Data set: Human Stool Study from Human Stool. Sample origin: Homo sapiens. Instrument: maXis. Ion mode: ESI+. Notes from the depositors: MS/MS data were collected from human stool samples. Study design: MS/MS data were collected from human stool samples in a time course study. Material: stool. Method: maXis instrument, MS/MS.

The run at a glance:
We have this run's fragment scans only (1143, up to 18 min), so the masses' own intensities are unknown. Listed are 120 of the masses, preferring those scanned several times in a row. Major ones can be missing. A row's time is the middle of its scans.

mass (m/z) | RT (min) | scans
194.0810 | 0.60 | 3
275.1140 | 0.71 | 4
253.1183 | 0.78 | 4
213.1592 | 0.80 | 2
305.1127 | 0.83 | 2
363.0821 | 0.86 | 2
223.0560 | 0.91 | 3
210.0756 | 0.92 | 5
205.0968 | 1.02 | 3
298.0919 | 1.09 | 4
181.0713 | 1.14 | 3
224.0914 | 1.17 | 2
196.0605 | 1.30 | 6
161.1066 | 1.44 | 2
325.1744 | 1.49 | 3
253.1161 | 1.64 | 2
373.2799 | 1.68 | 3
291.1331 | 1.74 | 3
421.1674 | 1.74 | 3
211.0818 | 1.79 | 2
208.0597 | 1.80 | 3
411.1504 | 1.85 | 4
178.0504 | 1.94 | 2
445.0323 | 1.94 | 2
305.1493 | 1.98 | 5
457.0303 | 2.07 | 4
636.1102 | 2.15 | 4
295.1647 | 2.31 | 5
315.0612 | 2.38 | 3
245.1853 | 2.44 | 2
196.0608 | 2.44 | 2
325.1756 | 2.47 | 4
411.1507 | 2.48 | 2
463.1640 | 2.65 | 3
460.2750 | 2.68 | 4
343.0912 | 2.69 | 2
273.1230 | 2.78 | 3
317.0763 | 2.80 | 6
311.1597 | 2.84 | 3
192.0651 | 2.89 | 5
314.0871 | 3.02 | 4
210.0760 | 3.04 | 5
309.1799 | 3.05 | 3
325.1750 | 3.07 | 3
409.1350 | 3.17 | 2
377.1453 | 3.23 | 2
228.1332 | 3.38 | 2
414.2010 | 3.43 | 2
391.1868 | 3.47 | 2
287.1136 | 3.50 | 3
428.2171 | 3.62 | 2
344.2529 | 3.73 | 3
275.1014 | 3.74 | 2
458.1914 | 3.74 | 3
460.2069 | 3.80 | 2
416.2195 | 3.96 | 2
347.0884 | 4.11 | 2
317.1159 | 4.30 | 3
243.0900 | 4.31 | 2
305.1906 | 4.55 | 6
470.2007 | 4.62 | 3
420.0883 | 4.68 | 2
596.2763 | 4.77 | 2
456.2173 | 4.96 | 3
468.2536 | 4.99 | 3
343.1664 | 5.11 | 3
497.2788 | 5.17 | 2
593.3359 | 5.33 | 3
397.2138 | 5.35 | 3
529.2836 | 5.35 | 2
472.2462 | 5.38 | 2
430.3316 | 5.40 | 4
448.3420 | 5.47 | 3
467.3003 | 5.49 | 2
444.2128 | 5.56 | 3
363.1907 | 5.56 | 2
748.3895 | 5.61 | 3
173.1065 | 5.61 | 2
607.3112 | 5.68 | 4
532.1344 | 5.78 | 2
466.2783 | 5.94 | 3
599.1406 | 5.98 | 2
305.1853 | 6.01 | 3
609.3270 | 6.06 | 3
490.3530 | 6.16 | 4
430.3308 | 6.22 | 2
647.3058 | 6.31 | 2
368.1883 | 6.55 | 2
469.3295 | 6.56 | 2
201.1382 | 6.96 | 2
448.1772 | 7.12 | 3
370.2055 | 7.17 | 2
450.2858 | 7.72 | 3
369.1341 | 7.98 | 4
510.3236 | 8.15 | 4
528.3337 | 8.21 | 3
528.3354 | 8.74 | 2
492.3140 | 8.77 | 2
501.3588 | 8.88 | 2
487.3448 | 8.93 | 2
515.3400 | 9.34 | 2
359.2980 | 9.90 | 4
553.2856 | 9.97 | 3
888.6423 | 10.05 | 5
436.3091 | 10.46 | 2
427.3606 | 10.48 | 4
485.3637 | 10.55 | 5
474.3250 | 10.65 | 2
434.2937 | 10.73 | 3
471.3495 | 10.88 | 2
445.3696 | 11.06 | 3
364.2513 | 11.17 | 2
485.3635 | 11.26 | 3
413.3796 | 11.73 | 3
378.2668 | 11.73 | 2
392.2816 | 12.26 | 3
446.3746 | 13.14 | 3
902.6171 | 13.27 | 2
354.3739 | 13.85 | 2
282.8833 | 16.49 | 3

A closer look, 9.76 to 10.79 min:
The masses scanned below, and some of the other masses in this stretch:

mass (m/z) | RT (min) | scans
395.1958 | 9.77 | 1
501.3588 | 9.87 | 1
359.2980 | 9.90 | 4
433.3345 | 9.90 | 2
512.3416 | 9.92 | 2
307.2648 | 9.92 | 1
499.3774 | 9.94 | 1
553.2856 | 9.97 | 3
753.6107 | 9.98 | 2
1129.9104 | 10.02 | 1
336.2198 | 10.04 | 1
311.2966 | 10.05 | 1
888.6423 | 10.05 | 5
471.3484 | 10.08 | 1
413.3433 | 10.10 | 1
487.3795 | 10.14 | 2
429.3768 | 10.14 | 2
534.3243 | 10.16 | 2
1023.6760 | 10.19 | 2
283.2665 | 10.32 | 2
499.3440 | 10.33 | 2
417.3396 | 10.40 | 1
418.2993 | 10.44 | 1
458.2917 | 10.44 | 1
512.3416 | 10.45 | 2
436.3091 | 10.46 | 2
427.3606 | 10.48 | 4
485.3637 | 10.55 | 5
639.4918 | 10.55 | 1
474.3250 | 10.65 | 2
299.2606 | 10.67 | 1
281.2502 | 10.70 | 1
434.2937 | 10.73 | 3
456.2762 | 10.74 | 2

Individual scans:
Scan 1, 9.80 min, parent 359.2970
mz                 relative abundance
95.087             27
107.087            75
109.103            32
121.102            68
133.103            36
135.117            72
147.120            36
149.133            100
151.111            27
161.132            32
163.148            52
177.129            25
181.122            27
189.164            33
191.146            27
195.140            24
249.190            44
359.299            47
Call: Assigned product ions: 149.133 C11H17+, 135.117 C10H15+, 121.102 C9H13+, 107.087 C8H11+. Tentatively Lithocholic acid, CC(CCC(=O)O)C1CCC2C3CCC4CC(O)CCC4(C)C3CCC12C (C24H40O3, [M+H-H2O]+). (p = 0.58). Likely class: Steroids and steroid derivatives.
Possible structures for C24H40O3 [M+H-H2O]+ (probability): Lithocholic acid, CC(CCC(=O)O)C1CCC2C3CCC4CC(O)CCC4(C)C3CCC12C 0.58; CC(CCC(=O)O)C1CCC2C3CCC4CCCC(O)C4(C)C3CCC12C 0.04; 7alpha-Hydroxy-5beta-cholan-24-oic Acid, CC(CCC(=O)O)C1CCC2C3C(O)CC4CCCCC4(C)C3CCC12C 0.03; something else 0.35

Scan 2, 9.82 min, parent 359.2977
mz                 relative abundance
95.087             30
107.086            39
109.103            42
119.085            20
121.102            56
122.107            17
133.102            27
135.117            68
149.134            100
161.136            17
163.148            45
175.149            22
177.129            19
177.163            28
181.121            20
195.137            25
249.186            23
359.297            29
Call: Assigned product ions: 163.148 C12H19+, 149.134 C11H17+, 135.117 C10H15+, 121.102 C9H13+. Tentatively Lithocholic acid, CC(CCC(=O)O)C1CCC2C3CCC4CC(O)CCC4(C)C3CCC12C (C24H40O3, [M+H-H2O]+). (p = 0.57). Likely class: Steroids and steroid derivatives.
Possible structures for C24H40O3 [M+H-H2O]+ (probability): Lithocholic acid, CC(CCC(=O)O)C1CCC2C3CCC4CC(O)CCC4(C)C3CCC12C 0.57; CC(CCC(=O)O)C1CCC2C3CCC4CCCC(O)C4(C)C3CCC12C 0.04; 7alpha-Hydroxy-5beta-cholan-24-oic Acid, CC(CCC(=O)O)C1CCC2C3C(O)CC4CCCCC4(C)C3CCC12C 0.03; something else 0.36

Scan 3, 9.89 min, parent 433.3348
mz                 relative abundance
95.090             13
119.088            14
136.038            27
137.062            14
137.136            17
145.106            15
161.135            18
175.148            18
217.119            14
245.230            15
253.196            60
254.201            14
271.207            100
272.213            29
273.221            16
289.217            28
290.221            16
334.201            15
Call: Fragments: 289.217 C19H29O2+, 271.207 C19H27O+, 175.148 C13H19+. Tentative composition C27H45O4+.

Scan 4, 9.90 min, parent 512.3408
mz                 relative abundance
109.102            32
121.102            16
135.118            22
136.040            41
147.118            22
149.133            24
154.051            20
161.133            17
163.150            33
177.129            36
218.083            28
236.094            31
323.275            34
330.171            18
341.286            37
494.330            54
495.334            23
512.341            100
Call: Fragment formulas: 494.330 C31H44NO4+, 341.286 C24H37O+, 177.129 C12H17O+, 136.040 C7H6NO2+. Likely formula C31H45NO5 ([M+H]+, ion C31H46NO5+). (p = 0.97). Likely class: Steroids and steroid derivatives.
Possible structures for C31H45NO5 [M+H]+ (probability): CC(CCC(=O)Nc1ccc(O)c(C(=O)O)c1)C1CCC2C3CCC4CC(O)CCC4(C)C3CCC12C (in silico) 0.20; CC(CCC(=O)Nc1ccc(O)c(C(=O)O)c1)C1CCC2C3C(O)CC4CCCCC4(C)C3CCC12C 0.05; something else 0.75

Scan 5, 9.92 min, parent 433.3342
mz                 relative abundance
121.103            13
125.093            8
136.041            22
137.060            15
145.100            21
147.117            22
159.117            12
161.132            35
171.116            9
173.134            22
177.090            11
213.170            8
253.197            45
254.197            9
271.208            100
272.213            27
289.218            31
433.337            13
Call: Assigned ions: 289.218 C19H29O2+, 271.208 C19H27O+, 161.132 C12H17+. Likely formula C27H44O4 ([M+H]+, ion C27H45O4+). (p = 0.89).
Possible structures for C27H44O4 [M+H]+ (probability): Gitogenin, CC1CCC2(OC1)OC1CC3C4CCC5CC(O)C(O)CC5(C)C4CCC3(C)C1C2C 0.39; Rockogenin, CC1CCC2(OC1)OC1CC3C4CCC5CC(O)CCC5(C)C4CC(O)C3(C)C1C2C 0.07; Chlorogenin, CC1CCC2(OC1)OC1CC3C4CC(O)C5CC(O)CCC5(C)C4CCC3(C)C1C2C 0.05; 5beta-spirostan-1beta,3alpha-diol, CC1CCC2(OC1)OC1CC3C4CCC5CC(O)CC(O)C5(C)C4CCC3(C)C1C2C 0.04; something else 0.45

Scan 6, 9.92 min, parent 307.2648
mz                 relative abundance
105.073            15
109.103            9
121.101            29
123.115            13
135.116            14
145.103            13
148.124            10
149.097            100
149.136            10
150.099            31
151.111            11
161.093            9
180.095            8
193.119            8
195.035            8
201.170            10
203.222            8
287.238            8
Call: Assigned product ions: 149.097 C10H13O+, 121.101 C9H13+. Tentative composition C20H35O2+. (p = 0.61)

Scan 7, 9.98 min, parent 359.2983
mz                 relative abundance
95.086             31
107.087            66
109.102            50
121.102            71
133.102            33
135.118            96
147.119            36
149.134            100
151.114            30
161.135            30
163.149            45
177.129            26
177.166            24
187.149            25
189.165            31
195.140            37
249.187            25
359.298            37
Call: Fragment formulas: 149.134 C11H17+, 135.118 C10H15+, 121.102 C9H13+. Tentatively Lithocholic acid, CC(CCC(=O)O)C1CCC2C3CCC4CC(O)CCC4(C)C3CCC12C (C24H40O3, [M+H-H2O]+). (p = 0.59).
Possible structures for C24H40O3 [M+H-H2O]+ (probability): Lithocholic acid, CC(CCC(=O)O)C1CCC2C3CCC4CC(O)CCC4(C)C3CCC12C 0.59; CC(CCC(=O)O)C1CCC2C3CCC4CCCC(O)C4(C)C3CCC12C 0.04; 7alpha-Hydroxy-5beta-cholan-24-oic Acid, CC(CCC(=O)O)C1CCC2C3C(O)CC4CCCCC4(C)C3CCC12C 0.03; something else 0.34

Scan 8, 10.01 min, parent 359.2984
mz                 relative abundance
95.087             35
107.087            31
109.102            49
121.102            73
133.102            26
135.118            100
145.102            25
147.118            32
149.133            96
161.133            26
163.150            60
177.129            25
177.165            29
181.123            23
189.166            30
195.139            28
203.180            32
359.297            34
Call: Tentatively Lithocholic acid, CC(CCC(=O)O)C1CCC2C3CCC4CC(O)CCC4(C)C3CCC12C (C24H40O3, [M+H-H2O]+). (p = 0.59). Likely class: Steroids and steroid derivatives.
Possible structures for C24H40O3 [M+H-H2O]+ (probability): Lithocholic acid, CC(CCC(=O)O)C1CCC2C3CCC4CC(O)CCC4(C)C3CCC12C 0.59; CC(CCC(=O)O)C1CCC2C3CCC4CCCC(O)C4(C)C3CCC12C 0.04; 7alpha-Hydroxy-5beta-cholan-24-oic Acid, CC(CCC(=O)O)C1CCC2C3C(O)CC4CCCCC4(C)C3CCC12C 0.03; something else 0.34

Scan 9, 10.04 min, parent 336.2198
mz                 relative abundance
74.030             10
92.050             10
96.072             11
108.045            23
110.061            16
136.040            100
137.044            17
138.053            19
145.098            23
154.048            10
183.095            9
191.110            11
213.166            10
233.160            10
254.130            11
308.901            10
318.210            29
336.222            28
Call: Precursor loses H2O to 318.210. Likely formula C19H29NO4 ([M+H]+, ion C19H30NO4+). This scan alone may not settle the call. (p = 0.79).
Possible structures for C19H29NO4 [M+H]+ (probability): 5-(dodecanoylamino)-2-hydroxybenzoic acid, CCCCCCCCCCCC(=O)Nc1ccc(O)c(C(=O)O)c1 0.45; something else 0.55

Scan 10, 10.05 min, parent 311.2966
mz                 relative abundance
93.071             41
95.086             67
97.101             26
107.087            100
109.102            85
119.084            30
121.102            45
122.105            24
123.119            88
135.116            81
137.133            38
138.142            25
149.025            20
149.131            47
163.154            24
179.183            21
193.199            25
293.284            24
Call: Precursor loses H2O to 293.284. Peaks explained: 135.116 C10H15+, 109.102 C8H13+, 107.087 C8H11+, 95.086 C7H11+. Tentative composition C20H39O2+. Much of the strong signal is not assigned to this ion.

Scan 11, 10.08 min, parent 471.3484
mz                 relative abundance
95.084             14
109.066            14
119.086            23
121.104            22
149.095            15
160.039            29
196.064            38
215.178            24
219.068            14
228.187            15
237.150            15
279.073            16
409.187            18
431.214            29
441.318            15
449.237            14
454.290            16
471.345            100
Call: Composition C30H47O4+; not identified further. This scan alone may not settle the call. Much of the strong signal is not assigned to this ion.

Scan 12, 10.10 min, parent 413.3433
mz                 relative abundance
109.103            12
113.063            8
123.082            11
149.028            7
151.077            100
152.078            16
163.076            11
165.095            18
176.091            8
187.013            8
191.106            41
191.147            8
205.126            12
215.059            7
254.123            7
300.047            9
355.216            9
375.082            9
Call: Likely formula C28H44O2 ([M+H]+, ion C28H45O2+). This scan alone may not settle the call. (p = 0.75).
Possible structures for C28H44O2 [M+H]+ (probability): CC(C)=CCCC(C)CCCC(C)=CCCC1(C)CCc2cc(O)c(C)c(C)c2O1 0.28; CC(=CCCC1(C)CCc2c(C)c(O)cc(C)c2O1)CCC=C(C)CCCC(C)C 0.16; C=CC(C(C)CCC=C(C)CCCC(C)C)C1(C)CCc2c(C)c(O)cc(C)c2O1 0.03; something else 0.53

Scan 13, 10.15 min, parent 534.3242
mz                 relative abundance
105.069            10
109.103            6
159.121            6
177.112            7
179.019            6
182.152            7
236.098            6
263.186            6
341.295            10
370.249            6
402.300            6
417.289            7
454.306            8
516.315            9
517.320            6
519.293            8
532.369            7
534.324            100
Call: Precursor loses H2O to 516.315. Tentative composition C28H49NNaO5S+. This ion alone may not settle the call. (p = 0.63)

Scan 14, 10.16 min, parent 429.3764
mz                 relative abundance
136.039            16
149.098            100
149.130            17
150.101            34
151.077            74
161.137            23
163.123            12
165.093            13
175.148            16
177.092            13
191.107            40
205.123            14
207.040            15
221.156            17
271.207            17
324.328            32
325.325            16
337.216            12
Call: Tentative composition C29H49O2+. This scan alone may not settle the call. (p = 0.80)

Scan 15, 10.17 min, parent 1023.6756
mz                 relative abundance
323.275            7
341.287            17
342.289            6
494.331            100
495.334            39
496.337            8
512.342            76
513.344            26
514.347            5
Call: Peaks explained: 341.287 C24H37O+, 323.275 C24H35+. Tentative composition C62H91N2O10+. (p = 0.90)

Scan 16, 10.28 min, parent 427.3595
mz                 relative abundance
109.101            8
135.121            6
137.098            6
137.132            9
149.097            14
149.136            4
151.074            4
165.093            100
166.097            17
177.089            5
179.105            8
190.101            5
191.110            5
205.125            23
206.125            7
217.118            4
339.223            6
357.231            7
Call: Peaks explained: 165.093 C10H13O2+, 149.097 C10H13O+, 137.132 C10H17+. Tentative composition C29H47O2+. (p = 0.75).
Possible structures for C29H46O2 [M+H]+ (probability): CC(C)=CCCC(C)=CCCC(C)CCCC1(C)CCc2c(C)c(O)c(C)c(C)c2O1 0.45; CC(C)=CCCC(C)=CCCC(C)=CCCC(C)CCc1c(C)c(O)c(C)c(C)c1O 0.04; something else 0.51

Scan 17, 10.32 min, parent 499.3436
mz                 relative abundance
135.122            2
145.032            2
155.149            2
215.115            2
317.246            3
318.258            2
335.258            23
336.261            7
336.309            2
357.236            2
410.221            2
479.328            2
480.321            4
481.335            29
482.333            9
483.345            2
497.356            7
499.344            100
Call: Precursor loses H2O to 481.335. Likely formula C29H48O5 ([M+Na]+, ion C29H48NaO5+).

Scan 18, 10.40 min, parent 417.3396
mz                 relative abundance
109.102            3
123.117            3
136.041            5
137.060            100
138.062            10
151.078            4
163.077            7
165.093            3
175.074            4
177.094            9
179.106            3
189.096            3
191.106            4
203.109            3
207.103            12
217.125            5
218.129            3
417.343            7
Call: Tentative composition C27H45O3+. This scan alone may not settle the call. (p = 0.77)

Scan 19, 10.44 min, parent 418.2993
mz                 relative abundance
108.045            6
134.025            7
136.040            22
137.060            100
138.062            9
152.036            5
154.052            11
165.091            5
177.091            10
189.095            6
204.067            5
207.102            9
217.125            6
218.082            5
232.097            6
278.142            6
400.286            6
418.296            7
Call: A weak lead: FA 18:1 amide of 5-aminosalicylic acid, C25H39NO4, [M+H]+. This scan alone may not settle the call. (p = 0.60)

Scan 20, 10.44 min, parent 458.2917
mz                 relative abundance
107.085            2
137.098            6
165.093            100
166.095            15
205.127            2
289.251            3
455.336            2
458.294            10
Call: Tentative composition C25H41NNaO5+. This ion alone may not settle the call. (p = 0.52)

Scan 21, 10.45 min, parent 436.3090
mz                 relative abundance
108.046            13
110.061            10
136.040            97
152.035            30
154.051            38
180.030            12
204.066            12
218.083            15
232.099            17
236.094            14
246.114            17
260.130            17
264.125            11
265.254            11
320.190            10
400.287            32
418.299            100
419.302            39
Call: Precursor loses H2O to 418.299, 2 H2O to 400.287. Likely formula C25H41NO5 ([M+H]+, ion C25H42NO5+). This scan alone may not settle the call. (p = 0.82).
Possible structures for C25H41NO5 [M+H]+ (probability): CCCCCCC(O)CCCCCCCCCCC(=O)Nc1ccc(O)c(C(=O)O)c1 (in silico) 0.17; something else 0.83

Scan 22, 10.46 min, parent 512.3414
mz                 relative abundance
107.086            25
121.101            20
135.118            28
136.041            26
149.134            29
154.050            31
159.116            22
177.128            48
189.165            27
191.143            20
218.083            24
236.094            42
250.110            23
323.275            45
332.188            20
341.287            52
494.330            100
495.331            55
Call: Fragments: 494.330 C31H44NO4+, 341.287 C24H37O+. Likely formula C31H45NO5 ([M+H]+, ion C31H46NO5+). (p = 0.97). Likely class: Steroids and steroid derivatives.
Possible structures for C31H45NO5 [M+H]+ (probability): CC(CCC(=O)Nc1ccc(O)c(C(=O)O)c1)C1CCC2C3CCC4CC(O)CCC4(C)C3CCC12C (in silico) 0.20; CC(CCC(=O)Nc1ccc(O)c(C(=O)O)c1)C1CCC2C3C(O)CC4CCCCC4(C)C3CCC12C 0.05; something else 0.75

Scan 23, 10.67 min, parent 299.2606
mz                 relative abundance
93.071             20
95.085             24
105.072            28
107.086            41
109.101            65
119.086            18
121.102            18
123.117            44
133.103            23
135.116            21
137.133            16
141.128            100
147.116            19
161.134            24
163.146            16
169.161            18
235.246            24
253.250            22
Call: Precursor loses CH2O2 + H2O to 235.246. Tentative composition C18H35O3+. This scan alone may not settle the call. (p = 0.58).
Possible structures for C18H34O3 [M+H]+ (probability): 10-Oxooctadecanoic acid, CCCCCCCCC(=O)CCCCCCCCC(=O)O 0.33; something else 0.67

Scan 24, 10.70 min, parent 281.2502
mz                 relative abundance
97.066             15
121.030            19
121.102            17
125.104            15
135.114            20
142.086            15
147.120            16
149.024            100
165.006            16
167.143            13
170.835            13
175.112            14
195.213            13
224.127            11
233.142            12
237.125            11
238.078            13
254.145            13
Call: Composition C18H33O2+; not identified further. This scan alone may not settle the call. Much of the strong signal is not assigned to this ion.

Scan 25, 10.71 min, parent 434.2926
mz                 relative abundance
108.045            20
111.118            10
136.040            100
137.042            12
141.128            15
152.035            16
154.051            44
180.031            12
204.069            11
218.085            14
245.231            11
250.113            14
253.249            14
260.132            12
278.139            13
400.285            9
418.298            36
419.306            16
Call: Fragments: 154.051 C7H8NO3+, 152.035 C7H6NO3+, 136.040 C7H6NO2+, 108.045 C6H6NO+. Tentative composition C25H40NO5+. (p = 0.61).
Possible structures for C25H39NO5 [M+H]+ (probability): 3-Nitrobenzyl 3-oxooctadecanoate, CCCCCCCCCCCCCCCC(=O)CC(=O)OCc1cccc([N+](=O)[O-])c1 0.14; something else 0.86

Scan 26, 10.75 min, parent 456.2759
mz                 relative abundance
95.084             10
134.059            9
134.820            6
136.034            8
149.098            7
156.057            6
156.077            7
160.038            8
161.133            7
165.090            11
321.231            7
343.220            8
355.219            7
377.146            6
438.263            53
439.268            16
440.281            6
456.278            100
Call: Precursor loses H2O to 438.263. Likely formula C25H39NO5 ([M+Na]+, ion C25H39NNaO5+). This ion alone may not settle the call. (p = 0.71)

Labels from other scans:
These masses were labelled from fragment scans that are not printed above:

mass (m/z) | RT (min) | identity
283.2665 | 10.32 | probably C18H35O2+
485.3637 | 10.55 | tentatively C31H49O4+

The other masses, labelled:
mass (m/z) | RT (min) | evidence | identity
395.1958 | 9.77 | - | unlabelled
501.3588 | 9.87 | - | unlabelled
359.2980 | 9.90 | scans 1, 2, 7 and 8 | tentatively Lithocholic acid, C24H40O3 [M+H-H2O]+
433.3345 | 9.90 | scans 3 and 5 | probably C27H44O4 [M+H]+
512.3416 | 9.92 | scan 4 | probably C31H45NO5 [M+H]+
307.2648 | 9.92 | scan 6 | tentatively C20H35O2+
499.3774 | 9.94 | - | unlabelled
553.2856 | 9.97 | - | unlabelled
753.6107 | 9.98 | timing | probably [2M+H]+ of the molecule that gives 359.2980 (tentatively Lithocholic acid)
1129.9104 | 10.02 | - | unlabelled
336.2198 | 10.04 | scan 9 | probably C19H29NO4 [M+H]+
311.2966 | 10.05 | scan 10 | tentatively C20H39O2+ (the spectrum may be mixed)
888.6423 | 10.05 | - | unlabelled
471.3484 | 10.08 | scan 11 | probably C30H47O4+ (the spectrum may be mixed)
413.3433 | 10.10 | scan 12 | probably C28H44O2 [M+H]+
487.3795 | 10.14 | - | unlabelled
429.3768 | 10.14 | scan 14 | tentatively C29H49O2+
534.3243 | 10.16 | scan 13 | tentatively C28H49NNaO5S+
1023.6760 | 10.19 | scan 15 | tentatively C62H91N2O10+
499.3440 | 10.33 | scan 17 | probably C29H48O5 [M+Na]+
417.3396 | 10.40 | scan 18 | tentatively C27H45O3+
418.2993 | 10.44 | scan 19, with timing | tentatively FA 18:1 amide of 5-aminosalicylic acid, C25H39NO4 [M+H]+, though it may just be [M+H-H2O]+ of the molecule that gives 436.3091 (C25H41NO5)
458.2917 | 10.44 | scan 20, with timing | probably [M+Na]+ of the molecule that gives 436.3091 (C25H41NO5)
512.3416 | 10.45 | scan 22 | probably C31H45NO5 [M+H]+
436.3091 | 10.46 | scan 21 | probably C25H41NO5 [M+H]+
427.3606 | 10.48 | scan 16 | tentatively C29H47O2+
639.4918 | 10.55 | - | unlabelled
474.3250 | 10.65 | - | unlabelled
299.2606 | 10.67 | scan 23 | tentatively C18H35O3+
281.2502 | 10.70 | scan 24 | probably C18H33O2+ (the spectrum may be mixed)
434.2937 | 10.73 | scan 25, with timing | probably [M+H]+ of the molecule that gives 456.2762 (C25H39NO5)
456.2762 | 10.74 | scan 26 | probably C25H39NO5 [M+Na]+

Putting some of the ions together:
- At 9.90 min, 2 masses probably come from one molecule, tentatively Lithocholic acid (C24H40O3): 359.2980 [M+H-H2O]+ and 753.6107 [2M+H]+.
- At 10.46 min, 2 masses probably come from one molecule, C25H41NO5: 436.3091 [M+H]+ and 458.2917 [M+Na]+.
- At 10.74 min, 2 masses probably come from one molecule, C25H39NO5: 456.2762 [M+Na]+ and 434.2937 [M+H]+.